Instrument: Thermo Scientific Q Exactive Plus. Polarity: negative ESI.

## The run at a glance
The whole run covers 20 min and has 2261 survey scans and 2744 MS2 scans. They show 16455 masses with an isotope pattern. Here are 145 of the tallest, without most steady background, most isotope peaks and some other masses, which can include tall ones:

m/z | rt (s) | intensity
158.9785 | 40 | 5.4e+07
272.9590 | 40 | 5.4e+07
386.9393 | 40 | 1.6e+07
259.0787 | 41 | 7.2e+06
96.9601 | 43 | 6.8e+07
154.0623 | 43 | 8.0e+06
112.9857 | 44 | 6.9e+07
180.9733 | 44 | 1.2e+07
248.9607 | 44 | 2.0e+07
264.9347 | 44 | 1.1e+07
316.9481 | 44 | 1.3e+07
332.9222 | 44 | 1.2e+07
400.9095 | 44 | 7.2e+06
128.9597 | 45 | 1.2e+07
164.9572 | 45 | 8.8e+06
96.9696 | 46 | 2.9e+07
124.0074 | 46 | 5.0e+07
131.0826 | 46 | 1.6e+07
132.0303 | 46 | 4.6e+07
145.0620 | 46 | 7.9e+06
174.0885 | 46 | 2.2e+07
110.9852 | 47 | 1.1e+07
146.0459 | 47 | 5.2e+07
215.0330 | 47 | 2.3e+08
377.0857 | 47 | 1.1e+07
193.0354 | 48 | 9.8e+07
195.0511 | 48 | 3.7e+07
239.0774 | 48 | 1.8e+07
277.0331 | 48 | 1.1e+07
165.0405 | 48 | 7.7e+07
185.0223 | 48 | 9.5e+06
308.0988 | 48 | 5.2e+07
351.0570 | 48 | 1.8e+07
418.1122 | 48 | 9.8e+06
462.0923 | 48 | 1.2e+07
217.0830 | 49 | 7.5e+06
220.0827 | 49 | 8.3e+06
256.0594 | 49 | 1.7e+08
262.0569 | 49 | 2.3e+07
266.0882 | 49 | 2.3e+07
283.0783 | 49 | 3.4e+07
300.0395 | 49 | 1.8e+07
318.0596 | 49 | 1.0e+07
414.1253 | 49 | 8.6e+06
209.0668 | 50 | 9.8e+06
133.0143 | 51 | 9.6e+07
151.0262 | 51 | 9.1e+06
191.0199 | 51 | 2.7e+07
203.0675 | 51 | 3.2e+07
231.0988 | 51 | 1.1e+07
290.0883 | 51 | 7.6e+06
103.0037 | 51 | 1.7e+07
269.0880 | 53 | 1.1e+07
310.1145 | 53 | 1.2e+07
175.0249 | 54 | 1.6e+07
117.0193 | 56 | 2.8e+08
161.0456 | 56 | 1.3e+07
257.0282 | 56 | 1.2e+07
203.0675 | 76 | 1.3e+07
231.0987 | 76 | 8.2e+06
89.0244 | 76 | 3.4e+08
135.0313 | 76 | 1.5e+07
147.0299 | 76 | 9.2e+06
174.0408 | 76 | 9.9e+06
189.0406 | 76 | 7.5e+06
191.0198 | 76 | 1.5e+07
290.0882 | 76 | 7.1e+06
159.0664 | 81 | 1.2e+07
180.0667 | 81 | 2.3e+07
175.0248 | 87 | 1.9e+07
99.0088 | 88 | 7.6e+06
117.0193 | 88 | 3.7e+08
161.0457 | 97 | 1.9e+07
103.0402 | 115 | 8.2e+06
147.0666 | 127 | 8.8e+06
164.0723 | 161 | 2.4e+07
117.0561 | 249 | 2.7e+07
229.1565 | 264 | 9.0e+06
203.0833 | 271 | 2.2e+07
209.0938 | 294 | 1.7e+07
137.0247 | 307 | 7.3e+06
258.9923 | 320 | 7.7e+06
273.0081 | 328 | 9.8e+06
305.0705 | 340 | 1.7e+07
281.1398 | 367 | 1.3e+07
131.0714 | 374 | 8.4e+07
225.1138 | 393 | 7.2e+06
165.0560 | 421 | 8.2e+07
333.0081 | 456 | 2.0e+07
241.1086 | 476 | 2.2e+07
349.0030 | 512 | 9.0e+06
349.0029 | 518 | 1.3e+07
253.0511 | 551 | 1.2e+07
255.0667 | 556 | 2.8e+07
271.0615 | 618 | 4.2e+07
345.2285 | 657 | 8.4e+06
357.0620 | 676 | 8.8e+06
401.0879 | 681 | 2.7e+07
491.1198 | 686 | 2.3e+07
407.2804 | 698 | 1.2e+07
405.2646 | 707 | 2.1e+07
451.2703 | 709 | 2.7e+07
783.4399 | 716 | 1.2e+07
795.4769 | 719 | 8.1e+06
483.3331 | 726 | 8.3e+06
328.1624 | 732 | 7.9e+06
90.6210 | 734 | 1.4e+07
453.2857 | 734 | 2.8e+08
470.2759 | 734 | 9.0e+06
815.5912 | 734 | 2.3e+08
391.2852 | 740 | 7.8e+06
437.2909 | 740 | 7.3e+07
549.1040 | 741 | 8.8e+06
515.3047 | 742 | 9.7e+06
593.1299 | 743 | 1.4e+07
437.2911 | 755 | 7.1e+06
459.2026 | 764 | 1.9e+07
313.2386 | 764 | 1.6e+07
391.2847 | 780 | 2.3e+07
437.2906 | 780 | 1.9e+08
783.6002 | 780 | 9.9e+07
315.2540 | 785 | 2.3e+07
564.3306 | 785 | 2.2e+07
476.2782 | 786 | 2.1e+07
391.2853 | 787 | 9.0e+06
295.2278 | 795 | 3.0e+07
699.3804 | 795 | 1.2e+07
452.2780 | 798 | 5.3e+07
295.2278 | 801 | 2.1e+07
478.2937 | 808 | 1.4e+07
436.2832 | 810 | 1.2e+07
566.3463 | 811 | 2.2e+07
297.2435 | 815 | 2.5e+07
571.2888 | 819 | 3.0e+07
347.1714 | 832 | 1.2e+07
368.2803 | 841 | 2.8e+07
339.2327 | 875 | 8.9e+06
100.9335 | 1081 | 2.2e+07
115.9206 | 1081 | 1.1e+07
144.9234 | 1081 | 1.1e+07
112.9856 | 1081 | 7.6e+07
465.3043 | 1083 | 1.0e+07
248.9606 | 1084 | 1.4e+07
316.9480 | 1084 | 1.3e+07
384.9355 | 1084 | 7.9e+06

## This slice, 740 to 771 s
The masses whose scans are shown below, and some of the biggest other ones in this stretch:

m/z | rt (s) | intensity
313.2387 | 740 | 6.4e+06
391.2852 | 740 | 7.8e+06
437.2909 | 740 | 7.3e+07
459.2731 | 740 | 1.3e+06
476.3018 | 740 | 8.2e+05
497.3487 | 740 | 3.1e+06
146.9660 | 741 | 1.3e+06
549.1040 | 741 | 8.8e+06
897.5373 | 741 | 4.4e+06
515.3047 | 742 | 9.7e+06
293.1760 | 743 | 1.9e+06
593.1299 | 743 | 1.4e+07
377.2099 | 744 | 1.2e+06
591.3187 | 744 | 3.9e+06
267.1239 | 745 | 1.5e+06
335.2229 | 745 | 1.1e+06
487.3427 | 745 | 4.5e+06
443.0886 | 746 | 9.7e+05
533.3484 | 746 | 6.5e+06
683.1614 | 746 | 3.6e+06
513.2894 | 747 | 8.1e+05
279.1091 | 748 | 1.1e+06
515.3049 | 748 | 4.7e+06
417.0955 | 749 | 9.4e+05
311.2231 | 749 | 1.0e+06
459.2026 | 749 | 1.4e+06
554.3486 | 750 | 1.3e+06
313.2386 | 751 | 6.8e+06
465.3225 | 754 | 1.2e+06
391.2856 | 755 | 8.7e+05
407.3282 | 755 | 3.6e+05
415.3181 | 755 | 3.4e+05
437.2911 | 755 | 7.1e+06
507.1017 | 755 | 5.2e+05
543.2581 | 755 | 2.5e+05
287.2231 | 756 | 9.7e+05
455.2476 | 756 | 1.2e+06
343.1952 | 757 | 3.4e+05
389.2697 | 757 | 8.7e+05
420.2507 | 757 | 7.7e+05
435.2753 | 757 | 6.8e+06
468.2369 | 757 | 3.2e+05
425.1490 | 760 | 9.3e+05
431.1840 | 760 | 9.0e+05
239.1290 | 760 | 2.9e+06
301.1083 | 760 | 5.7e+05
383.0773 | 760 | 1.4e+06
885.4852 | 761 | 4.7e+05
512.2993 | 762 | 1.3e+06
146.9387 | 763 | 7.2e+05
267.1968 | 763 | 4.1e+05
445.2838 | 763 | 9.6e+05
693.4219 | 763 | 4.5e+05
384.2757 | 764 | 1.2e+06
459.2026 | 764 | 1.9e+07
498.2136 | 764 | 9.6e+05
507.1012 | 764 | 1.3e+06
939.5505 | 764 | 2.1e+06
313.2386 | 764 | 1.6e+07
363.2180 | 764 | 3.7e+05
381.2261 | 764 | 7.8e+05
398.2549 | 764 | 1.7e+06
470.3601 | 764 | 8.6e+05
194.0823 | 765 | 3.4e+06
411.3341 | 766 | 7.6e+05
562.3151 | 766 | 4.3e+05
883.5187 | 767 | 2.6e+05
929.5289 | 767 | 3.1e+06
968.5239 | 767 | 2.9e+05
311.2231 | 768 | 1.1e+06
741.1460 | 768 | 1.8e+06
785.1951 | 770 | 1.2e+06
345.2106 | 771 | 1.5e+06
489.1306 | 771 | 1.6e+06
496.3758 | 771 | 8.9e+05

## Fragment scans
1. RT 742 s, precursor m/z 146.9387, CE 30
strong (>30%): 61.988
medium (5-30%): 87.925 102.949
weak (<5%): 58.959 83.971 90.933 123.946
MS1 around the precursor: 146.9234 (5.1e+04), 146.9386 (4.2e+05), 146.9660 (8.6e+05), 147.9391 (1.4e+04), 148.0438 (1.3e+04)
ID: Reads as inorganic or metal-containing ion. A better scan would help confirm this. Estimated probability 0.78. The spectrum may be mixed.

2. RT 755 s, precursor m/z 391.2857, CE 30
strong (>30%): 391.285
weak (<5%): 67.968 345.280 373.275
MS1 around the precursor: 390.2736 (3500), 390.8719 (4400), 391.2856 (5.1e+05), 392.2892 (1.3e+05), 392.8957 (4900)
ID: Composition C24H39O4-; not identified further. Estimated probability 1.00. Likely class: Steroids and steroid derivatives.
Peaks:
  345.280 = C23H37O2- loss of CH2O2
  373.275 = C24H37O3- loss of H2O
  391.285 = C24H39O4- (precursor)

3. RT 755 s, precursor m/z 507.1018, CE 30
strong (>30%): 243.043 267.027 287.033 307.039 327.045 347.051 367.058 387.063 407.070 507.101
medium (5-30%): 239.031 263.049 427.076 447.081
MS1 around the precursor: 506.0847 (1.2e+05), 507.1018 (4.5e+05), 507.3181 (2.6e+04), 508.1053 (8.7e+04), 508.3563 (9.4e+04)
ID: Neutral losses: C2H4O2 to 447.081.

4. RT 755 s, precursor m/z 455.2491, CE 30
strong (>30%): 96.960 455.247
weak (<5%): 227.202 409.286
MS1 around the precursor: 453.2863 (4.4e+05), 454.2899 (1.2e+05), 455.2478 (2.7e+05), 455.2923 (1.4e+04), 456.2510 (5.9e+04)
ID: [M-H]- of C24H40O6S; probably SLCA - Sulfolithocholic acid, CC(CCC(=O)O)C1CCC2C3CCC4CC(OS(=O)(=O)O)CCC4(C)C3CCC12C or a near isomer. Estimated probability 0.72. Likely class: Steroids and steroid derivatives.
Peaks:
  96.960 = HO4S-
  227.202 = C14H27O2-
  455.247 = C24H39O6S- (precursor)
Ranked candidates for C24H40O6S [M-H]-:
  SLCA - Sulfolithocholic acid, CC(CCC(=O)O)C1CCC2C3CCC4CC(OS(=O)(=O)O)CCC4(C)C3CCC12C (0.47)
  not listed (0.53)

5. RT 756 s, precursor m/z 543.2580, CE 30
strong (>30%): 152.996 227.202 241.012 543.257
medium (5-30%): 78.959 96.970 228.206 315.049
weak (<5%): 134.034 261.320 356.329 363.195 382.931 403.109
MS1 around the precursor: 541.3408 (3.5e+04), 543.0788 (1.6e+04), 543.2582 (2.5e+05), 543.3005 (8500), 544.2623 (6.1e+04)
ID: [M-H]- of LPI 14:0, C23H45O12P (rule-based lipid annotation).
Peaks:
  78.959 = O3P-
  96.970 = H2O4P-
  152.996 = C3H6O5P-
  227.202 = C14H27O2-
  241.012 = C6H10O8P-
  315.049 = C9H16O10P-
  363.195 = C17H32O6P-
  543.257 = C23H44O12P- (precursor)

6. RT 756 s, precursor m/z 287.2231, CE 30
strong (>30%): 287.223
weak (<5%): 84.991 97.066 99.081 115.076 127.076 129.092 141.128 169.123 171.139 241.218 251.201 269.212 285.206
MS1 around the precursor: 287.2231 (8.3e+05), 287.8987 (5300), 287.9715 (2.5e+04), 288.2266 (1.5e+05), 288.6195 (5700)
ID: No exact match. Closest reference: 9,10-Dihydroxystearic acid, CCCCCCCCC(O)C(O)CCCCCCCC(=O)O ([M-H]- 315.2541), shifted by -28.0313 (-C2H4). That gives C16H32O4 ([M-H]-). The formula is firmer than the structure.
Peaks:
  99.081 = C6H11O-
  127.076 = C7H11O2-
  141.128 = C9H17O-
  171.139 = C10H19O2-
  251.201 = C16H27O2- loss of 2 H2O
  269.212 = C16H29O3- loss of H2O
  287.223 = C16H31O4- (precursor)

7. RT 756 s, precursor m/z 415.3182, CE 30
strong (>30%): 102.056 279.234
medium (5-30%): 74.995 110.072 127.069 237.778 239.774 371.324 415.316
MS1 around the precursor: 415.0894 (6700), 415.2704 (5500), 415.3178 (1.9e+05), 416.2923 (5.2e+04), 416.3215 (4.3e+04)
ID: Best ion formula, uncertain: C22H43N2O5-. This ion alone may not settle the call. Estimated probability 0.61.
Peaks:
  102.056 = C4H8NO2-
  279.234 = C18H31O2-
  415.316 = C22H43N2O5- (precursor)

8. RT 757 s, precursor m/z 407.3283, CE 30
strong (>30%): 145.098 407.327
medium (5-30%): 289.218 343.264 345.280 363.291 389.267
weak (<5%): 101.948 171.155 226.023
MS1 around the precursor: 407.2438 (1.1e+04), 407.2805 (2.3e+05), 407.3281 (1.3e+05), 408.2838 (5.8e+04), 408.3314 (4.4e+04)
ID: C24H43N2O3-; most likely C24H44N2O3 as [M-H]-. No structure assigned. Estimated probability 0.85. Likely class: Carboxylic acids and derivatives. The spectrum may be mixed.
Peaks:
  145.098 = C6H13N2O2-
  289.218 = C19H29O2-
  343.264 = C23H35O2-
  345.280 = C23H37O2- loss of CH6N2O
  363.291 = C23H39O3- loss of CH4N2
  407.327 = C24H43N2O3- (precursor)

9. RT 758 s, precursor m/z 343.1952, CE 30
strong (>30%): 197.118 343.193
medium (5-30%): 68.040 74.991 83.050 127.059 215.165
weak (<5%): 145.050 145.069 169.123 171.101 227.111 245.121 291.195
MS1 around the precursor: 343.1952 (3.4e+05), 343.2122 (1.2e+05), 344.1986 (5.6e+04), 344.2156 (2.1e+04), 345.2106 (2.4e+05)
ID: Formula candidates: C18H31O4S- 0.68. Top candidate: [M-H]- of C18H32O4S. Assuming C18H31O4S-: assigned ions: 245.121 C12H21O3S-, 227.111 C12H19O2S-, 215.165 C12H23O3-, 197.118 C11H17O3-, 169.123 C10H17O2-, 145.069 C7H13OS-, 145.050 C6H9O4-, 127.059 C7H11S-, 83.050 C5H7O-, 74.991 C2H3OS-.

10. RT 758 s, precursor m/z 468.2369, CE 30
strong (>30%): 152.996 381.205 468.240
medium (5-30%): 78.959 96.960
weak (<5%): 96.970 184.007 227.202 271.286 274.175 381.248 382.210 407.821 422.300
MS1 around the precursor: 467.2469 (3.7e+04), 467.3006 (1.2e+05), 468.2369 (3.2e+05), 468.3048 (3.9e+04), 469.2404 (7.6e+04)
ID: Likely the lipid LPS 14:0 (C20H40NO9P, [M-H]-). Estimated probability 0.86.
Peaks:
  78.959 = O3P-
  152.996 = C3H6O5P-
  381.205 = C17H34O7P- loss of C3H5NO2
  468.240 = C20H39NO9P- (precursor)

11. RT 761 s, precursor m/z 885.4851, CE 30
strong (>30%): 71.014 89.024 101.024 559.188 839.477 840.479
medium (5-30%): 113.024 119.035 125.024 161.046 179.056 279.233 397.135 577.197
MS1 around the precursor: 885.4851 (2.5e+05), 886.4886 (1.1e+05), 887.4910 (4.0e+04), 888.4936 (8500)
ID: Best ion formula, uncertain: C45H73O17-. Estimated probability 0.88.
Peaks:
  71.014 = C3H3O2-
  89.024 = C3H5O3-
  101.024 = C4H5O3-
  113.024 = C5H5O3-
  119.035 = C4H7O4-
  125.024 = C6H5O3-
  161.046 = C6H9O5-
  179.056 = C6H11O6-
  279.233 = C18H31O2-
  397.135 = C15H25O12-
  559.188 = C21H35O17-
  839.477 = C44H71O15- loss of CH2O2

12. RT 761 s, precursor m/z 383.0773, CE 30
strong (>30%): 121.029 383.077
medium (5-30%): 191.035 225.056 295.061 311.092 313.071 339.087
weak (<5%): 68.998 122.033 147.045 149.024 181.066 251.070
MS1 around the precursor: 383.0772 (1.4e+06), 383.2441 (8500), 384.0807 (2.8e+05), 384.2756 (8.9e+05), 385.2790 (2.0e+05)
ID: C20H15O8-; most likely C20H16O8 as [M-H]-. No structure assigned. Estimated probability 0.96.
Peaks:
  121.029 = C7H5O2-
  181.066 = C13H9O-
  191.035 = C10H7O4-
  225.056 = C14H9O3-
  295.061 = C17H11O5- loss of C3H4O3
  311.092 = C18H15O5- loss of C2O3
  313.071 = C17H13O6- loss of C3H2O2
  339.087 = C19H15O6- loss of CO2
  383.077 = C20H15O8- (precursor)
Ranked candidates for C20H16O8 [M-H]-:
  O=C1OCCOC(=O)c2ccc(cc2)C(=O)OCCOC(=O)c2ccc1cc2 (0.34)
  O=C1OCCOC(=O)c2ccccc2C(=O)OCCOC(=O)c2ccccc21 (0.15)
  O=C1OCCOC(=O)c2cccc(c2)C(=O)OCCOC(=O)c2cccc1c2 (0.09)
  not listed (0.42)

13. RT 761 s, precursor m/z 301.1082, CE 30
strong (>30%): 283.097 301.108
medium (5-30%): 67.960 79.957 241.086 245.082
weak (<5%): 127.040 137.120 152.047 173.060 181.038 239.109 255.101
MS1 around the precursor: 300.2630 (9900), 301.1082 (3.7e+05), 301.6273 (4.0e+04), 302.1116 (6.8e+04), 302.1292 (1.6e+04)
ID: Composition C17H17O5-; not identified further. Estimated probability 1.00.
Peaks:
  127.040 = C6H7O3-
  173.060 = C11H9O2-
  239.109 = C16H15O2- loss of CH2O3
  241.086 = C15H13O3- loss of C2H4O2
  245.082 = C14H13O4- loss of C3H4O
  255.101 = C16H15O3- loss of CH2O2
  283.097 = C17H15O4- loss of H2O
  301.108 = C17H17O5- (precursor)

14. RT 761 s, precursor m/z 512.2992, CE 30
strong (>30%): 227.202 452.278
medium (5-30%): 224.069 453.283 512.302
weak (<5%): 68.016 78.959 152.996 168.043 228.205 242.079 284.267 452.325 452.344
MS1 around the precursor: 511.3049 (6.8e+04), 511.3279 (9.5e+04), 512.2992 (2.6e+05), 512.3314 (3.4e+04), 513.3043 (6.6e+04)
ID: [M+HCOO]- of LPC 14:0, C22H46NO7P (rule-based lipid annotation).
Peaks:
  78.959 = O3P-
  224.069 = C7H15NO5P-
  227.202 = C14H27O2-
  452.278 = C21H43NO7P- loss of C2H4O2
  512.302 = C23H47NO9P- (precursor)

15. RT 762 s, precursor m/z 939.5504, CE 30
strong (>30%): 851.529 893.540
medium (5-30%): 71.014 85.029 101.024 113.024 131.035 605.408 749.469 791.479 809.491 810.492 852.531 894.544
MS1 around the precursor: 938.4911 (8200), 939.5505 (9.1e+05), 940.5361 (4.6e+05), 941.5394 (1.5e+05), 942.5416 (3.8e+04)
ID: Unknown.

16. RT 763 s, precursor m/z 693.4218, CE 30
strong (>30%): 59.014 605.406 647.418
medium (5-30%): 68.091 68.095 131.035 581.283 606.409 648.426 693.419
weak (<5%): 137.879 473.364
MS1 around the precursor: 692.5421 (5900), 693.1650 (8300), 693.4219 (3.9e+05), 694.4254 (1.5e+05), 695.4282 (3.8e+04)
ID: Composition C38H61O11-; not identified further. Estimated probability 0.95.
Peaks:
  59.014 = C2H3O2-
  131.035 = C5H7O4-
  473.364 = C30H49O4-
  605.406 = C35H57O8- loss of C3H4O3
  647.418 = C37H59O9- loss of CH2O2
  648.426 = C37H60O9-•
  693.419 = C38H61O11- (precursor)

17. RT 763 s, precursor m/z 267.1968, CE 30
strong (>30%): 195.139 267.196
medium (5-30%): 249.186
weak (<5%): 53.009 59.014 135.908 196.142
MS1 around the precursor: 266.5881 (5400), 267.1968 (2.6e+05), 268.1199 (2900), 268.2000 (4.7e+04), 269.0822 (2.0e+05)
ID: Tentatively the lipid FA 16:2;O (C16H28O3, [M-H]-). Estimated probability 0.60.
Peaks:
  195.139 = C12H19O2- loss of C4H8O
  249.186 = C16H25O2- loss of H2O
  267.196 = C16H27O3- (precursor)

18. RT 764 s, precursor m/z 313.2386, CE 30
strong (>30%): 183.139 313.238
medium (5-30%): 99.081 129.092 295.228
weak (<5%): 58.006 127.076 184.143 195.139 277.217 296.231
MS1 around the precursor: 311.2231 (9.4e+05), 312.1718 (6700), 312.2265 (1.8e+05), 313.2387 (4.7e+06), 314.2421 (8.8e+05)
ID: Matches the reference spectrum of FA 18:1;O2: C18H34O4, ion [M-H]-. (fatty acid).
Peaks:
  99.081 = C6H11O-
  127.076 = C7H11O2-
  129.092 = C7H13O2-
  183.139 = C11H19O2-
  195.139 = C12H19O2-
  277.217 = C18H29O2- loss of 2 H2O
  295.228 = C18H31O3- loss of H2O
  313.238 = C18H33O4- (precursor)

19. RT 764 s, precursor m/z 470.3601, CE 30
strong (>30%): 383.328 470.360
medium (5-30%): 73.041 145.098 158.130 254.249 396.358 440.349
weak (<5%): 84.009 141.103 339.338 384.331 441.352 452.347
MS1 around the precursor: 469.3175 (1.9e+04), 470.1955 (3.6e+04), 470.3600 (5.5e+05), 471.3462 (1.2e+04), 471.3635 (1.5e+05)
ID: Best ion formula, uncertain: C25H48N3O5-. Estimated probability 0.79.
Peaks:
  73.041 = C2H5N2O-
  84.009 = C3H2NO2-
  141.103 = C7H13N2O-
  145.098 = C6H13N2O2-
  158.130 = C7H16N3O-
  254.249 = C16H32NO-
  339.338 = C21H43N2O-
  383.328 = C22H43N2O3- loss of C3H5NO2
  396.358 = C23H46N3O2- loss of C2H2O3
  440.349 = C24H46N3O4- loss of CH2O
  452.347 = C25H46N3O4- loss of H2O
  470.360 = C25H48N3O5- (precursor)

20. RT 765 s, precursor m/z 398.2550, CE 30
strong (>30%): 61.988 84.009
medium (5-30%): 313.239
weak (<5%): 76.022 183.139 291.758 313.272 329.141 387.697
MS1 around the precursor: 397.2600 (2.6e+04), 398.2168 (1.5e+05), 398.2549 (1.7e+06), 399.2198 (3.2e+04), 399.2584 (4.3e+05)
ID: Level 4: C21H36NO6-.
Peaks:
  84.009 = C3H2NO2-
  313.239 = C18H33O4- loss of C3H3NO2

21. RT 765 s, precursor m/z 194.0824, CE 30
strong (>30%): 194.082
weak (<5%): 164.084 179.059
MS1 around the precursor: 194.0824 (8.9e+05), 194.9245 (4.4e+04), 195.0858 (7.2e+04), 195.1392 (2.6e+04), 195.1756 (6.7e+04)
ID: C10H12NO3-; most likely C10H13NO3 as [M-H]-. No structure assigned. Estimated probability 0.86.
Peaks:
  179.059 = C9H9NO3-•
  194.082 = C10H12NO3- (precursor)

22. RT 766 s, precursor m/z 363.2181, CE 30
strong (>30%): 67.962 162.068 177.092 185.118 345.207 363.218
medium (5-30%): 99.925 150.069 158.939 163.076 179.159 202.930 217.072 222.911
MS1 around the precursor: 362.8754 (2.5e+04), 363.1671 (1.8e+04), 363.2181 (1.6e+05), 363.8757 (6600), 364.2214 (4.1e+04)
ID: Composition C21H31O5-; not identified further. Estimated probability 1.00.
Peaks:
  150.069 = C9H10O2-•
  162.068 = C10H10O2-•
  163.076 = C10H11O2-
  177.092 = C11H13O2-
  185.118 = C10H17O3-
  345.207 = C21H29O4- loss of H2O
  363.218 = C21H31O5- (precursor)

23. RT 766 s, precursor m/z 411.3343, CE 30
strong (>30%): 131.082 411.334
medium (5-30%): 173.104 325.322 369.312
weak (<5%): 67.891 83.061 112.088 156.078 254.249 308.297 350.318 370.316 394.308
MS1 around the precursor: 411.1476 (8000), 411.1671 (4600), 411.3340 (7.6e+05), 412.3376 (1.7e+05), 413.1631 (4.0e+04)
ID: [M-H]- of C22H44N4O3; a weak lead is C16:0 N-Acyl Arginine, CCCCCCCCCCCCCCCC(=O)NC(CCCN=C(N)N)C(=O)O or something close to it. Estimated probability 0.65. Likely class: Carboxylic acids and derivatives.
Peaks:
  112.088 = C5H10N3-
  131.082 = C5H11N2O2-
  156.078 = C6H10N3O2-
  173.104 = C6H13N4O2-
  254.249 = C16H32NO-
  325.322 = C20H41N2O- loss of C2H2N2O2
  369.312 = C21H41N2O3- loss of CH2N2
  411.334 = C22H43N4O3- (precursor)
Ranked candidates for C22H44N4O3 [M-H]-:
  C16:0 N-Acyl Arginine, CCCCCCCCCCCCCCCC(=O)NC(CCCN=C(N)N)C(=O)O (0.36)
  not listed (0.64)

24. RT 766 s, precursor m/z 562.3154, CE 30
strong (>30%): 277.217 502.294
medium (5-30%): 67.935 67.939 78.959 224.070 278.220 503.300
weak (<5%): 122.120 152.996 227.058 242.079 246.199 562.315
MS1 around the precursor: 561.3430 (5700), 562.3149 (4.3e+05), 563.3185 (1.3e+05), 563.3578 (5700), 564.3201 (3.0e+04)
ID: LPC 18:3, C26H48NO7P, [M+HCOO]-; lysophosphatidylcholine by its class-specific fragments.
Peaks:
  78.959 = O3P-
  224.070 = C7H15NO5P-
  277.217 = C18H29O2-
  502.294 = C25H45NO7P- loss of C2H4O2
  562.315 = C27H49NO9P- (precursor)

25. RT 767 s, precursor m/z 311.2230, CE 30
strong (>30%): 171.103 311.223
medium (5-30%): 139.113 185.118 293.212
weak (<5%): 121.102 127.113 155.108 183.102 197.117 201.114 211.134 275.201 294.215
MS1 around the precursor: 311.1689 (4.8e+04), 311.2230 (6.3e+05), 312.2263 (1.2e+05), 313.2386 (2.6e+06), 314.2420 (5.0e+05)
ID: Composition C18H31O4-; not identified further. Estimated probability 1.00.
Peaks:
  127.113 = C8H15O-
  139.113 = C9H15O-
  155.108 = C9H15O2-
  171.103 = C9H15O3-
  183.102 = C10H15O3-
  185.118 = C10H17O3-
  201.114 = C10H17O4-
  211.134 = C12H19O3-
  275.201 = C18H27O2- loss of 2 H2O
  293.212 = C18H29O3- loss of H2O
  311.223 = C18H31O4- (precursor)

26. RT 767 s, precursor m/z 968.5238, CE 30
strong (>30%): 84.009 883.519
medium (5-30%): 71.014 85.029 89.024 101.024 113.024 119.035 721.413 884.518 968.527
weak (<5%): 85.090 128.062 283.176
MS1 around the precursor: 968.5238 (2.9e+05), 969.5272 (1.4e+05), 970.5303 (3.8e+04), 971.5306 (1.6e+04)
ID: Unknown.

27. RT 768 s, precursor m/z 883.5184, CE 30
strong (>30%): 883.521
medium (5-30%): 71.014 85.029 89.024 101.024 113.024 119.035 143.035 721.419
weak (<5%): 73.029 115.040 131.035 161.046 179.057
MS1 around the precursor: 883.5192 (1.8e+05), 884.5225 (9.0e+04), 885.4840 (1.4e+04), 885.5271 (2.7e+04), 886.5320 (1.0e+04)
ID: Not annotated.

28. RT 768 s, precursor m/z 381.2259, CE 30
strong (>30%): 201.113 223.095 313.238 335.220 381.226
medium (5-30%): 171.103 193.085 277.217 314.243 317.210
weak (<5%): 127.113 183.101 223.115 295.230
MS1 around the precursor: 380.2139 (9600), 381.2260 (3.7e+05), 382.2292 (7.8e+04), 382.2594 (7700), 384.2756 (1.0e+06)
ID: Elutes with scan 18, and together they fit one molecule, C18H34O4, as [M-H]- there and [M-H+HCOONa]- here. The ion is then C19H34NaO6-.
Peaks:
  171.103 = C9H15O3-
  193.085 = C9H14NaO3-
  201.113 = C10H17O4-
  223.095 = C10H16NaO4-
  277.217 = C18H29O2-
  313.238 = C18H33O4- loss of CHNaO2
  317.210 = C18H30NaO3- loss of CH2O2 + H2O
  335.220 = C18H32NaO4- loss of CH2O2
  381.226 = C19H34NaO6- (precursor)

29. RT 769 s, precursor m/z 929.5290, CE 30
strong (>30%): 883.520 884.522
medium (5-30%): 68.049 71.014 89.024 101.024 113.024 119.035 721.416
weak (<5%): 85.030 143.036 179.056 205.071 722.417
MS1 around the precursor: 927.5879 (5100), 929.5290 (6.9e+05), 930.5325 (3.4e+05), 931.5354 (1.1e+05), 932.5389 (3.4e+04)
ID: Neutral losses: CH2O2 to 883.520.

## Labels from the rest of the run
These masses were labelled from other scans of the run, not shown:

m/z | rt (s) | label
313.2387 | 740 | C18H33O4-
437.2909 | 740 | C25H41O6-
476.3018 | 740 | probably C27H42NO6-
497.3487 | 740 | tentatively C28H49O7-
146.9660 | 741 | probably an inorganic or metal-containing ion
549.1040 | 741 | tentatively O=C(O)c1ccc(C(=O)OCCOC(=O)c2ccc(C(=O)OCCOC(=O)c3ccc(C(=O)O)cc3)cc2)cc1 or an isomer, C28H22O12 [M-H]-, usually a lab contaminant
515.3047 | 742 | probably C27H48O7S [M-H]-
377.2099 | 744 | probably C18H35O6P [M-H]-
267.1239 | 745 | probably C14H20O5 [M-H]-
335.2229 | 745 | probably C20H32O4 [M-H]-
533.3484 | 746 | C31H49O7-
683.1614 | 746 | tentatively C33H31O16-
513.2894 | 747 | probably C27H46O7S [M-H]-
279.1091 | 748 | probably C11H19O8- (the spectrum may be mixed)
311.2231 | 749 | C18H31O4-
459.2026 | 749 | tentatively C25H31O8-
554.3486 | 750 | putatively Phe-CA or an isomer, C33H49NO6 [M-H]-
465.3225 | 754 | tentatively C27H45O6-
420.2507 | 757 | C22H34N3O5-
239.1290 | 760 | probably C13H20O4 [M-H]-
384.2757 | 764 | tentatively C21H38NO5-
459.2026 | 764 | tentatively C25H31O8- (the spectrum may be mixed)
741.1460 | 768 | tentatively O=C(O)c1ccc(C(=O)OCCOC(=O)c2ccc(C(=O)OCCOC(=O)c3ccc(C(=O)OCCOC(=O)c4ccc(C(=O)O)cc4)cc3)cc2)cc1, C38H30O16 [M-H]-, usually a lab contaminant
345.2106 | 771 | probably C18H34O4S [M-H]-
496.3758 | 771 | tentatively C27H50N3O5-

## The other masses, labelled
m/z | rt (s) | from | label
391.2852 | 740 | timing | probably [M-H]- of the molecule that gives 437.2909 (C24H40O4)
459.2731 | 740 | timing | probably [M-H+HCOONa]- of the molecule that gives 437.2909 (C24H40O4)
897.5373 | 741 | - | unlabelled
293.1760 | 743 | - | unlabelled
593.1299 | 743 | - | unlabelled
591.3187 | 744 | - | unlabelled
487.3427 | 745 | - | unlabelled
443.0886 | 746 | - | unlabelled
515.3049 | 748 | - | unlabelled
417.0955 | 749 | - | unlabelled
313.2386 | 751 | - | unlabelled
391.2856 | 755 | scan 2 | C24H39O4-
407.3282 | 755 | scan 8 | probably C24H44N2O3 [M-H]- (the spectrum may be mixed)
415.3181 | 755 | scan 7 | tentatively C22H43N2O5-
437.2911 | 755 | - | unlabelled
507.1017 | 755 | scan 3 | unlabelled
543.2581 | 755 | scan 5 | LPI 14:0, C23H45O12P [M-H]-
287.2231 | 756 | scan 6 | probably C16H32O4 [M-H]-
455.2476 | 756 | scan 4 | likely SLCA - Sulfolithocholic acid or an isomer, C24H40O6S [M-H]-
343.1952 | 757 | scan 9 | unlabelled
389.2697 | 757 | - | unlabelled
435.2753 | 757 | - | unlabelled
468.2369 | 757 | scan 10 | likely LPS 14:0, C20H40NO9P [M-H]-
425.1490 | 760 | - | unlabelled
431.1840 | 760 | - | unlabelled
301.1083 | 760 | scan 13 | C17H17O5-
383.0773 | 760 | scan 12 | probably C20H16O8 [M-H]-
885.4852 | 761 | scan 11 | tentatively C45H73O17-
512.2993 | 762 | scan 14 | LPC 14:0, C22H46NO7P [M+HCOO]-
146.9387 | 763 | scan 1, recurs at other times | probably an inorganic or metal-containing ion (perhaps background, or a peak's tail)
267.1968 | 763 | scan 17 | tentatively FA 16:2;O, C16H28O3 [M-H]-
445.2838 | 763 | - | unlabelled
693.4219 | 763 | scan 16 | C38H61O11-
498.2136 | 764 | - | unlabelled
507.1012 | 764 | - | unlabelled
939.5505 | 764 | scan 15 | unlabelled
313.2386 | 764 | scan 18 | putatively FA 18:1;O2, C18H34O4 [M-H]-
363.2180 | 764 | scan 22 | C21H31O5-
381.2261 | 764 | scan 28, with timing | probably [M-H+HCOONa]- of the molecule that gives 313.2386 (putatively FA 18:1;O2)
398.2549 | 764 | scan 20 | C21H36NO6-
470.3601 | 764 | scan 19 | tentatively C25H48N3O5-
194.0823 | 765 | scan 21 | probably C10H13NO3 [M-H]-
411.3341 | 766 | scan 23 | tentatively C16:0 N-Acyl Arginine or an isomer, C22H44N4O3 [M-H]-
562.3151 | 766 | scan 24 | LPC 18:3, C26H48NO7P [M+HCOO]-
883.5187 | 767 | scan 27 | unlabelled
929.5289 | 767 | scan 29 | unlabelled
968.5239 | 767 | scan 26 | unlabelled
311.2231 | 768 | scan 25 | C18H31O4-
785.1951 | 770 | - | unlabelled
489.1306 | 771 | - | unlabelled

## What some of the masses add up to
- At 740 s, 3 masses probably come from one molecule, C24H40O4: 437.2909 [M+HCOO]-, 391.2852 [M-H]- and 459.2731 [M-H+HCOONa]-.
- At 764 s, 2 masses probably come from one molecule, putatively FA 18:1;O2 (C18H34O4): 313.2386 [M-H]- and 381.2261 [M-H+HCOONa]-.